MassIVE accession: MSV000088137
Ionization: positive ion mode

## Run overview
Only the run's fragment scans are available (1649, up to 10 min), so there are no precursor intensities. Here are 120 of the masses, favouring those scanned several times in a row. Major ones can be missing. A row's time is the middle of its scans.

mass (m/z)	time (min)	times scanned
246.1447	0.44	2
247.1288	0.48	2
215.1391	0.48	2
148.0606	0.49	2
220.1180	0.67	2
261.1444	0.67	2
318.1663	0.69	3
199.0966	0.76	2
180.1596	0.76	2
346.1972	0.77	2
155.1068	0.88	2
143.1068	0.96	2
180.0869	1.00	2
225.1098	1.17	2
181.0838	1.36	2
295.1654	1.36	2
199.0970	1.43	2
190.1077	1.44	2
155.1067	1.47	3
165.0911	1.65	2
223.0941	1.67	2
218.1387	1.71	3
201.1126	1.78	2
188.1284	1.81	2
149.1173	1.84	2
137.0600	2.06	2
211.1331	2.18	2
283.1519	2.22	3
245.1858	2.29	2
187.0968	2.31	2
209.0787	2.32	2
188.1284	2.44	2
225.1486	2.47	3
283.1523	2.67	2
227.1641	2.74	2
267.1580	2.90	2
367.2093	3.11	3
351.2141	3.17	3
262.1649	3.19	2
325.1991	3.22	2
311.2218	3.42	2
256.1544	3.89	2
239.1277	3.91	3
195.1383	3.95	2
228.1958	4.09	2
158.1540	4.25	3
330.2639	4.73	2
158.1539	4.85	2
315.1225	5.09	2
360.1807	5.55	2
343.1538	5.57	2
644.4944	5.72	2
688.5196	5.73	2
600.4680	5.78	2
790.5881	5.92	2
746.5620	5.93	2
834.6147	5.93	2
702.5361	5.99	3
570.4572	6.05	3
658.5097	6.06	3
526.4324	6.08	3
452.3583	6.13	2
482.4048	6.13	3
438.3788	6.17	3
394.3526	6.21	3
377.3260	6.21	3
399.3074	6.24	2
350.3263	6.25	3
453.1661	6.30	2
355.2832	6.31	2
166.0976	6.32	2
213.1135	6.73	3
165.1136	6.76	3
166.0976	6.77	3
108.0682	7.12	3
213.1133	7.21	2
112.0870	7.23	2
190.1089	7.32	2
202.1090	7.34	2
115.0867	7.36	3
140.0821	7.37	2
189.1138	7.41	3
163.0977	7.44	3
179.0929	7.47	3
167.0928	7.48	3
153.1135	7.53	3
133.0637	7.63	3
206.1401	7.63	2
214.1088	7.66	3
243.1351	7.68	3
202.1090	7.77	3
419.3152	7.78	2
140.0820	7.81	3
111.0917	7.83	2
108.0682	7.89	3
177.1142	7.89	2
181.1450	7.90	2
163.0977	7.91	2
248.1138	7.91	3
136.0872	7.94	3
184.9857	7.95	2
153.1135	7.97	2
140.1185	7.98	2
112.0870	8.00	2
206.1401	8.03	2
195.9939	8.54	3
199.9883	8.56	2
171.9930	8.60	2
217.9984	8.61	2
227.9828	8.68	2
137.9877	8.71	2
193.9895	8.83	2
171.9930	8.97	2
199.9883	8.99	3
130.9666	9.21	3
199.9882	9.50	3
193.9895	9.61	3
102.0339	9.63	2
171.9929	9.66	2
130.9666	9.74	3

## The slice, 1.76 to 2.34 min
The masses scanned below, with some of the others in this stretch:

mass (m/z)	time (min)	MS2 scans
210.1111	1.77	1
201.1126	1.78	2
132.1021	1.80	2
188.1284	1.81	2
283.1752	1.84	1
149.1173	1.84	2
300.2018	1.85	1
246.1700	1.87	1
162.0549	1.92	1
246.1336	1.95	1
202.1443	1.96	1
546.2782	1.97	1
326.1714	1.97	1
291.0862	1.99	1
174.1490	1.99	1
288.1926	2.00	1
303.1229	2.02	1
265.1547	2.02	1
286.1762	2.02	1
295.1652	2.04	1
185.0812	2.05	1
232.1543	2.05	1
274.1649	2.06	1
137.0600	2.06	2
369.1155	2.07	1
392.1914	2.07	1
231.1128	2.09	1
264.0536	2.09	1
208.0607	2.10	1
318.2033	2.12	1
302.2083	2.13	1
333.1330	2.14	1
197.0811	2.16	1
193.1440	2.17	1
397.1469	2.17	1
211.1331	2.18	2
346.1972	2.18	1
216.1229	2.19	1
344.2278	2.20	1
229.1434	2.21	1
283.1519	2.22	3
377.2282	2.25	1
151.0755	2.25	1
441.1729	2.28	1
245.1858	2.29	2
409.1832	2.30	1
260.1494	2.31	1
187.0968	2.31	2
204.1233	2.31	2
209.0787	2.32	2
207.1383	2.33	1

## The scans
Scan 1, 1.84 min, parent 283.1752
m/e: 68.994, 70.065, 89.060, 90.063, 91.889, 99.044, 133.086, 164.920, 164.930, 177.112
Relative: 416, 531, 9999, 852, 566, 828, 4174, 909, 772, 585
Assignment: [M+H]+ of C12H26O7, probably Hexaethylene glycol, OCCOCCOCCOCCOCCOCCO. Estimated probability 0.80. Class: Organooxygen compounds.
Structure candidates for C12H26O7 [M+H]+, most likely first:
Hexaethylene glycol, OCCOCCOCCOCCOCCOCCO, p=80%
something else, p=20%
Peaks:
89.060 C4H9O2+ (piece *CCOCCO)
99.044 C5H7O2+
133.086 C6H13O3+ (piece *CCOCCOCCO)
177.112 C8H17O4+ (piece *CCOCCOCCOCCO)

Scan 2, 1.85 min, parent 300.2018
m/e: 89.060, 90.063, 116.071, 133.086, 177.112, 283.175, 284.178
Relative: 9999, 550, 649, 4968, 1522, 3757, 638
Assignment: Appears at about the same time as scan 1, and together they fit one molecule, C12H26O7, as [M+H]+ there and [M+NH4]+ here. C12H26O7, seen as [M+NH4]+; assigned to Hexaethylene glycol, OCCOCCOCCOCCOCCOCCO. Estimated probability 0.93.
Structure candidates for C12H26O7 [M+NH4]+, most likely first:
Hexaethylene glycol, OCCOCCOCCOCCOCCOCCO, p=93%
something else, p=7%
Peaks:
89.060 C4H9O2+ (piece *CCOCCO)
133.086 C6H13O3+ (piece *CCOCCOCCO)
283.175 C12H27O7+ (loss of NH3)

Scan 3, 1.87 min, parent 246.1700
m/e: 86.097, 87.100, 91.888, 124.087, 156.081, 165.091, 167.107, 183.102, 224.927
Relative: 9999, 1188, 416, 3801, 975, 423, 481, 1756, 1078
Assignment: The ion is C12H24NO4+. Estimated probability 0.99. Class: Carboxylic acids and derivatives.
Peaks:
86.097 C5H12N+
165.091 C10H13O2+
167.107 C10H15O2+
183.102 C10H15O3+

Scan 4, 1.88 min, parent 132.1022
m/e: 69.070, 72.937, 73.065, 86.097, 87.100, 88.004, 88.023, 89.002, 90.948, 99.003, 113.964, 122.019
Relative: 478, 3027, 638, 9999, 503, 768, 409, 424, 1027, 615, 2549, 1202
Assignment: C6H14NO2+; most likely C6H13NO2 as [M+H]+. No structure assigned. Estimated probability 0.97.
Structure candidates for C6H13NO2 [M+H]+, most likely first:
Leucine, CC(C)CC(N)C(=O)O, p=22%
Isoleucine, CCC(C)C(N)C(=O)O, p=12%
Norleucine, CCCCC(N)C(=O)O, p=5%
something else, p=61%
Peaks:
69.070 C5H9+ (loss of CH5NO2)
73.065 C4H9O+ (loss of C2H5NO)
86.097 C5H12N+ (loss of CH2O2)

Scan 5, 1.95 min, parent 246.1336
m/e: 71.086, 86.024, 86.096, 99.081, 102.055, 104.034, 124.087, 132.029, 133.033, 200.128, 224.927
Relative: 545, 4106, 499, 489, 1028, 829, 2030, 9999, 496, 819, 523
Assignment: C11H20NO5+; most likely C11H19NO5 as [M+H]+. No structure assigned. Estimated probability 0.99.
Structure candidates for C11H19NO5 [M+H]+, most likely first:
CCCCCC(=O)CC(NCC(=O)O)C(=O)O (in silico), p=21%
something else, p=79%
Peaks:
71.086 C5H11+
86.024 C3H4NO2+
86.096 C5H12N+
99.081 C6H11O+
102.055 C4H8NO2+
104.034 C3H6NO3+
132.029 C4H6NO4+
200.128 C10H18NO3+ (loss of CH2O2)

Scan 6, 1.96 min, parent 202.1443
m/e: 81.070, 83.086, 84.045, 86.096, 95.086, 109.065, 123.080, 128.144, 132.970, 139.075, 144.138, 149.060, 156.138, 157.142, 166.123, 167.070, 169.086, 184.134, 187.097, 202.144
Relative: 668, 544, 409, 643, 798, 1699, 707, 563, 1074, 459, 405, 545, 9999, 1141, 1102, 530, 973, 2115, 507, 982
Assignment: The ion is C10H20NO3+. Estimated probability 0.98.
Peaks:
81.070 C6H9+
83.086 C6H11+
84.045 C4H6NO+
86.096 C5H12N+
95.086 C7H11+
109.065 C7H9O+
123.080 C8H11O+
128.144 C8H18N+ (loss of C2H2O3)
139.075 C8H11O2+
144.138 C8H18NO+ (loss of C2H2O2)
156.138 C9H18NO+ (loss of CH2O2)
166.123 C10H16NO+ (loss of 2 H2O)
184.134 C10H18NO2+ (loss of H2O)
202.144 precursor

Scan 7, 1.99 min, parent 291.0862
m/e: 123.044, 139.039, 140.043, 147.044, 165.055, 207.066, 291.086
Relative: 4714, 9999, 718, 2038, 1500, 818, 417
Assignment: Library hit: epicatechin; C15H14O6; [M+H]+; Oc1cc(O)c2c(c1)OC(c1ccc(O)c(O)c1)C(O)C2. The isomer 3`,4,4`,5,7-Pentahydroxyflavan (Oc1cc(O)c2c(c1)OC(c1ccc(O)c(O)c1)CC2O) fits about as well.
Peaks:
123.044 C7H7O2+
139.039 C7H7O3+
147.044 C9H7O2+
165.055 C9H9O3+
207.066 C11H11O4+ (loss of C4H4O2)
291.086 precursor

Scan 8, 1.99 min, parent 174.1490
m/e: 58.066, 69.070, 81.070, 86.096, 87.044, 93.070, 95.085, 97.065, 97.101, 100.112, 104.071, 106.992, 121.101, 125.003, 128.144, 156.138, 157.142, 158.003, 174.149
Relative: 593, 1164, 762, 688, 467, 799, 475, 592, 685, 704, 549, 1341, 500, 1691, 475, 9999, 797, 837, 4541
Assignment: C9H20NO2+; most likely C9H19NO2 as [M+H]+. No structure assigned. Estimated probability 0.89.
Structure candidates for C9H19NO2 [M+H]+, most likely first:
9-aminononanoic acid, NCCCCCCCCC(=O)O, p=18%
something else, p=82%
Peaks:
58.066 C3H8N+
69.070 C5H9+
81.070 C6H9+
86.096 C5H12N+ (loss of C4H8O2)
87.044 C4H7O2+ (loss of C5H13N)
93.070 C7H9+
95.085 C7H11+
97.065 C6H9O+
97.101 C7H13+ (loss of C2H7NO2)
100.112 C6H14N+ (loss of C3H6O2)
104.071 C4H10NO2+ (loss of C5H10)
121.101 C9H13+ (loss of 2 H2O + NH3)
128.144 C8H18N+ (loss of CH2O2)
156.138 C9H18NO+ (loss of H2O)
174.149 precursor

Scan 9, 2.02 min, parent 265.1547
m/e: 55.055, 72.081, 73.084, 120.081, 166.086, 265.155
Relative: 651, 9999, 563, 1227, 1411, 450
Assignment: Putatively Valylphenylalanine (C14H20N2O3, [M+H]+): CC(C)C(N)C(=O)NC(Cc1ccccc1)C(=O)O Stereochemistry is not determined.
Peaks:
55.055 C4H7+
72.081 C4H10N+ valine immonium
120.081 C8H10N+ phenylalanine immonium
166.086 C9H12NO2+ (piece *NC(Cc1ccccc1)C(=O)O)
265.155 precursor

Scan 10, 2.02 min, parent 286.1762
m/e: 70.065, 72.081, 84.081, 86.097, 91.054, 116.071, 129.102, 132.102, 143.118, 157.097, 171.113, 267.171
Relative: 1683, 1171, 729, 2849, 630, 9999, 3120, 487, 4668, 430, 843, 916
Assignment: Level 3: related to the [M+H]+ ion of Leucylproline, CC(C)CC(N)C(=O)N1CCCC1C(=O)O, with +C2H3NO (+57.0215 Da). Likely C13H23N3O4, observed as [M+H]+. The link is tentative.
Peaks:
70.065 C4H8N+
72.081 C4H10N+
84.081 C5H10N+
86.097 C5H12N+
116.071 C5H10NO2+
129.102 C6H13N2O+
132.102 C6H14NO2+
143.118 C7H15N2O+

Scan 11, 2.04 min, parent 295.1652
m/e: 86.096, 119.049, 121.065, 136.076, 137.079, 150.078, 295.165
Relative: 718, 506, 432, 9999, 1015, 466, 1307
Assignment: Putatively H-Tyr-Leu-OH (C15H22N2O4, [M+H]+): CC(C)CC(NC(=O)C(N)Cc1ccc(O)cc1)C(=O)O Ambiguous: H-Tyr-Ile-OH (CCC(C)C(NC(=O)C(N)Cc1ccc(O)cc1)C(=O)O) fits too.
Peaks:
86.096 C5H12N+
119.049 C8H7O+
121.065 C8H9O+
136.076 C8H10NO+
295.165 precursor

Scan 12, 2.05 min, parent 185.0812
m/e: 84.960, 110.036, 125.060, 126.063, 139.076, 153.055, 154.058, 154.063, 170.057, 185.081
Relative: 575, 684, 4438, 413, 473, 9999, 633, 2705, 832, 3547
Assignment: The ion is C9H13O4+. Estimated probability 1.00.
Peaks:
125.060 C7H9O2+ (loss of C2H4O2)
139.076 C8H11O2+ (loss of CH2O2)
153.055 C8H9O3+ (loss of CH4O)
154.063 C8H10O3+•
185.081 precursor

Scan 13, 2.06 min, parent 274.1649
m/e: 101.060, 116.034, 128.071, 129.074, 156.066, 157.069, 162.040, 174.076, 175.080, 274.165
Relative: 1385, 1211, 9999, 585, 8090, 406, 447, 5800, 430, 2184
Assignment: C13H24NO5+; most likely C13H23NO5 as [M+H]+. No structure assigned. Estimated probability 0.84.
Peaks:
101.060 C5H9O2+
116.034 C4H6NO3+
128.071 C6H10NO2+
156.066 C7H10NO3+
162.040 C5H8NO5+
174.076 C7H12NO4+
274.165 precursor

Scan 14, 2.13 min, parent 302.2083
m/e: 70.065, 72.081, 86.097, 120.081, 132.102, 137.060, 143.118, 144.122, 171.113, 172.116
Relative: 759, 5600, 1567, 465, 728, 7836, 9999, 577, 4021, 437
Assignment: C14H28N3O4+; most likely C14H27N3O4 as [M+H]+. No structure assigned. Estimated probability 0.92.
Structure candidates for C14H27N3O4 [M+H]+, most likely first:
Ala-Val-Leu, CC(C)CC(NC(=O)C(NC(=O)C(C)N)C(C)C)C(=O)O, p=19%
Ala-Val-Ile, CCC(C)C(NC(=O)C(NC(=O)C(C)N)C(C)C)C(=O)O, p=9%
something else, p=72%
Peaks:
70.065 C4H8N+
72.081 C4H10N+
86.097 C5H12N+
120.081 C8H10N+
132.102 C6H14NO2+
137.060 C8H9O2+
143.118 C7H15N2O+
171.113 C8H15N2O2+

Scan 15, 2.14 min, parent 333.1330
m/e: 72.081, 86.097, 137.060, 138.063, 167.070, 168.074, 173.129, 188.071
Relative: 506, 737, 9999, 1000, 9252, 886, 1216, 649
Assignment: The ion is C18H21O6+. Estimated probability 1.00.
Peaks:
137.060 C8H9O2+
167.070 C9H11O3+

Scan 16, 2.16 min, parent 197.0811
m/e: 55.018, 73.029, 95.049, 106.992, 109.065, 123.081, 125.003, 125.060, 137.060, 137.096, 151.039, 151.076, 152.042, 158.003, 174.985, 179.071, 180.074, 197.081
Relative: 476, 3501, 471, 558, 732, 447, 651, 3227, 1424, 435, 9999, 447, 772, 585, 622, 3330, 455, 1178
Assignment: C10H13O4+; most likely C10H12O4 as [M+H]+. No structure assigned. Estimated probability 0.98.
Structure candidates for C10H12O4 [M+H]+, most likely first:
beta-Hydroxypropiovanillone, COc1cc(C(=O)CCO)ccc1O, p=12%
something else, p=88%
Peaks:
55.018 C3H3O+
73.029 C3H5O2+
95.049 C6H7O+
109.065 C7H9O+ (loss of C3H4O3)
123.081 C8H11O+ (loss of C2H2O3)
125.060 C7H9O2+ (loss of C3H4O2)
137.060 C8H9O2+ (loss of C2H4O2)
151.039 C8H7O3+ (loss of C2H6O)
151.076 C9H11O2+ (loss of CH2O2)
179.071 C10H11O3+ (loss of H2O)
197.081 precursor

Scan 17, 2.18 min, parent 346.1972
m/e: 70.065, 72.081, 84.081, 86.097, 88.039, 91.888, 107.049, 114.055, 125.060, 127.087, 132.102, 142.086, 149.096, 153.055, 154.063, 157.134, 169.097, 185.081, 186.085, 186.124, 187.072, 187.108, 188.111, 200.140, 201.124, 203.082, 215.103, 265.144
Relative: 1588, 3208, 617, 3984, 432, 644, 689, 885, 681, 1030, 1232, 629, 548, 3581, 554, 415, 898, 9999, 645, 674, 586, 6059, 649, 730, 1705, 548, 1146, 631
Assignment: C15H28N3O6+; most likely C15H27N3O6 as [M+H]+. No structure assigned. Estimated probability 0.95.
Peaks:
70.065 C4H8N+
72.081 C4H10N+
84.081 C5H10N+
86.097 C5H12N+
88.039 C3H6NO2+
107.049 C7H7O+
114.055 C5H8NO2+
125.060 C7H9O2+
127.087 C6H11N2O+
132.102 C6H14NO2+
142.086 C7H12NO2+
149.096 C10H13O+
153.055 C8H9O3+
157.134 C8H17N2O+
169.097 C8H13N2O2+
185.081 C9H13O4+
186.124 C8H16N3O2+
187.072 C7H11N2O4+
187.108 C8H15N2O3+
200.140 C9H18N3O2+
201.124 C9H17N2O3+
215.103 C9H15N2O4+

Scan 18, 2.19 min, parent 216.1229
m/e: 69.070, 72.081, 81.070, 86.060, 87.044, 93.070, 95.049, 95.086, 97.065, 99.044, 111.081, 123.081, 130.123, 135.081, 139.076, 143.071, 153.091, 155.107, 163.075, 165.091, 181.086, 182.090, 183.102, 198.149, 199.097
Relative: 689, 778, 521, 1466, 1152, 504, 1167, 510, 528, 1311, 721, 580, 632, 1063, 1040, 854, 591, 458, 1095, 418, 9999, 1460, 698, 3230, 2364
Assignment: C10H18NO4+; most likely C10H14O4 as [M+NH4]+. No structure assigned. Estimated probability 0.98.
Structure candidates for C10H14O4 [M+NH4]+, most likely first:
1-(2-methyl-5-oxooxolan-2-yl)pentane-1,4-dione, CC(=O)CCC(=O)C1(C)CCC(=O)O1, p=15%
5-methyl-5-[(5-oxooxolan-2-yl)methyl]oxolan-2-one, CC1(CC2CCC(=O)O2)CCC(=O)O1, p=3%
something else, p=82%
Peaks:
69.070 C5H9+
81.070 C6H9+
87.044 C4H7O2+
93.070 C7H9+
95.049 C6H7O+
95.086 C7H11+
97.065 C6H9O+
99.044 C5H7O2+
111.081 C7H11O+
123.081 C8H11O+ (loss of C2H7NO3)
135.081 C9H11O+
139.076 C8H11O2+ (loss of C2H7NO2)
143.071 C7H11O3+ (loss of C3H7NO)
153.091 C9H13O2+ (loss of CH5NO2)
155.107 C9H15O2+ (loss of CH3NO2)
163.075 C10H11O2+ (loss of 2 H2O + NH3)
181.086 C10H13O3+ (loss of H2O + NH3)
199.097 C10H15O4+ (loss of NH3)

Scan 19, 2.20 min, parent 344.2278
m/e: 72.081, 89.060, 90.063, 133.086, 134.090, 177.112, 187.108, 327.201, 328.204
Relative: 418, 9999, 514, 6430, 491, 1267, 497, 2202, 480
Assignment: C14H30O8, seen as [M+NH4]+; assigned to heptaethylene glycol, OCCOCCOCCOCCOCCOCCOCCO. Estimated probability 0.96.
Structure candidates for C14H30O8 [M+NH4]+, most likely first:
heptaethylene glycol, OCCOCCOCCOCCOCCOCCOCCO, p=96%
something else, p=4%
Peaks:
89.060 C4H9O2+ (piece *CCOCCO)
133.086 C6H13O3+ (piece *CCOCCOCCO)
177.112 C8H17O4+ (piece *CCOCCOCCOCCO)
327.201 C14H31O8+ (loss of NH3)

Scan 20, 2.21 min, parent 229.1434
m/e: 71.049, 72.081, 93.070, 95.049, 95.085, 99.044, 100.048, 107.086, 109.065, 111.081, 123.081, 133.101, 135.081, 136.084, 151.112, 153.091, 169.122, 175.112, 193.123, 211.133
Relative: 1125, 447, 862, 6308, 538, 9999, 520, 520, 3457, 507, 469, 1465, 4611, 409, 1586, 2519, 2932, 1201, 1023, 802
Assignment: C12H21O4+; most likely C12H20O4 as [M+H]+. No structure assigned. Estimated probability 0.95.
Peaks:
71.049 C4H7O+
93.070 C7H9+
95.049 C6H7O+
95.085 C7H11+
99.044 C5H7O2+
107.086 C8H11+
109.065 C7H9O+
111.081 C7H11O+
123.081 C8H11O+
133.101 C10H13+
135.081 C9H11O+
151.112 C10H15O+ (loss of C2H6O3)
153.091 C9H13O2+ (loss of C3H8O2)
169.122 C10H17O2+ (loss of C2H4O2)
175.112 C12H15O+ (loss of 3 H2O)
193.123 C12H17O2+ (loss of 2 H2O)
211.133 C12H19O3+ (loss of H2O)

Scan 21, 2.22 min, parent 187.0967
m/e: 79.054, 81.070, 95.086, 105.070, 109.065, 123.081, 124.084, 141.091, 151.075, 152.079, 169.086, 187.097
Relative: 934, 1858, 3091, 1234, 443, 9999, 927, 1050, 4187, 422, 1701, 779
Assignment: The ion is C9H15O4+. Estimated probability 1.00.
Peaks:
79.054 C6H7+
81.070 C6H9+
95.086 C7H11+ (loss of C2H4O4)
105.070 C8H9+
109.065 C7H9O+ (loss of C2H6O3)
123.081 C8H11O+ (loss of CH2O2 + H2O)
141.091 C8H13O2+ (loss of CH2O2)
151.075 C9H11O2+ (loss of 2 H2O)
169.086 C9H13O3+ (loss of H2O)
187.097 precursor

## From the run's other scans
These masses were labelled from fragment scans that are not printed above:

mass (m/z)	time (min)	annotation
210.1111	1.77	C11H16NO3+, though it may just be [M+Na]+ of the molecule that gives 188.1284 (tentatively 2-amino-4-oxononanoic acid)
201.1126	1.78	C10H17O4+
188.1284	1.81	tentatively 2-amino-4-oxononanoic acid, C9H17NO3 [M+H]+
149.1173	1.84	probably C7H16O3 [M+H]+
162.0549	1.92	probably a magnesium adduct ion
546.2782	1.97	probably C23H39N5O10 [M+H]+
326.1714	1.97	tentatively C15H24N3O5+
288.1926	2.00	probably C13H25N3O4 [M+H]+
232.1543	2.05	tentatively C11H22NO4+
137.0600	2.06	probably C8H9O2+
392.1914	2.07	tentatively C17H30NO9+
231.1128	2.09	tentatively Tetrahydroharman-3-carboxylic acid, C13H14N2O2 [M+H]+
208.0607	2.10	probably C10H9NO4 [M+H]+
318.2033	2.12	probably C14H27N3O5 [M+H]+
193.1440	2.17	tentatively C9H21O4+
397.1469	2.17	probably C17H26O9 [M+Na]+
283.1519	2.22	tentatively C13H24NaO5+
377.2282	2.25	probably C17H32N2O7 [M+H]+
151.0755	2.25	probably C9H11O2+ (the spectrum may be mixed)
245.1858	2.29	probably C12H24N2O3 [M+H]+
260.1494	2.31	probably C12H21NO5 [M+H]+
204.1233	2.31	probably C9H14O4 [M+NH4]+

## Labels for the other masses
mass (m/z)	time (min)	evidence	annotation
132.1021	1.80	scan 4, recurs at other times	probably C6H13NO2 [M+H]+ (perhaps background, or a peak's tail)
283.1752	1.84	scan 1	likely Hexaethylene glycol, C12H26O7 [M+H]+, usually a lab contaminant
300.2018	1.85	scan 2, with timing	probably [M+NH4]+ of the molecule that gives 283.1752 (likely Hexaethylene glycol), usually a lab contaminant
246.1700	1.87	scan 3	C12H24NO4+
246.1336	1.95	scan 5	probably C11H19NO5 [M+H]+
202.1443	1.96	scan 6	C10H20NO3+
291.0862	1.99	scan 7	putatively epicatechin or an isomer, C15H14O6 [M+H]+
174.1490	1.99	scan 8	probably C9H19NO2 [M+H]+
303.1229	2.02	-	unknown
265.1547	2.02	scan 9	putatively Valylphenylalanine, C14H20N2O3 [M+H]+
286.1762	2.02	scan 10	probably C13H23N3O4 [M+H]+
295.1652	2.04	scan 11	putatively H-Tyr-Leu-OH or an isomer, C15H22N2O4 [M+H]+
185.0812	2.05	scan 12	C9H13O4+
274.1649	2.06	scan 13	probably C13H23NO5 [M+H]+
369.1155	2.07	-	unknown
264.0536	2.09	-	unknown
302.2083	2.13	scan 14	probably C14H27N3O4 [M+H]+
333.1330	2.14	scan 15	C18H21O6+
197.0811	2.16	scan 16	probably C10H12O4 [M+H]+
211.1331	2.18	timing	probably [M+H-H2O]+ of the molecule that gives 229.1434 (C12H20O4)
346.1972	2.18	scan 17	probably C15H27N3O6 [M+H]+
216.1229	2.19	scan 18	probably C10H14O4 [M+NH4]+
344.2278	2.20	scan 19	heptaethylene glycol, C14H30O8 [M+NH4]+, usually a lab contaminant
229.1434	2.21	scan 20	probably C12H20O4 [M+H]+
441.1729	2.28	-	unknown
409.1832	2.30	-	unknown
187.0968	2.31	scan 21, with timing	probably [M+H]+ of the molecule that gives 204.1233 (C9H14O4)
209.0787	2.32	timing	probably [M+Na]+ of the molecule that gives 204.1233 (C9H14O4)
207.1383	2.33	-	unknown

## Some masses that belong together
- At 1.84 min, 2 masses probably come from one molecule, likely Hexaethylene glycol (C12H26O7), usually a lab contaminant: 283.1752 [M+H]+ and 300.2018 [M+NH4]+.
- At 2.21 min, 2 masses probably come from one molecule, C12H20O4: 229.1434 [M+H]+ and 211.1331 [M+H-H2O]+.
- At 2.31 min, 3 masses probably come from one molecule, C9H14O4: 204.1233 [M+NH4]+, 187.0968 [M+H]+ and 209.0787 [M+Na]+.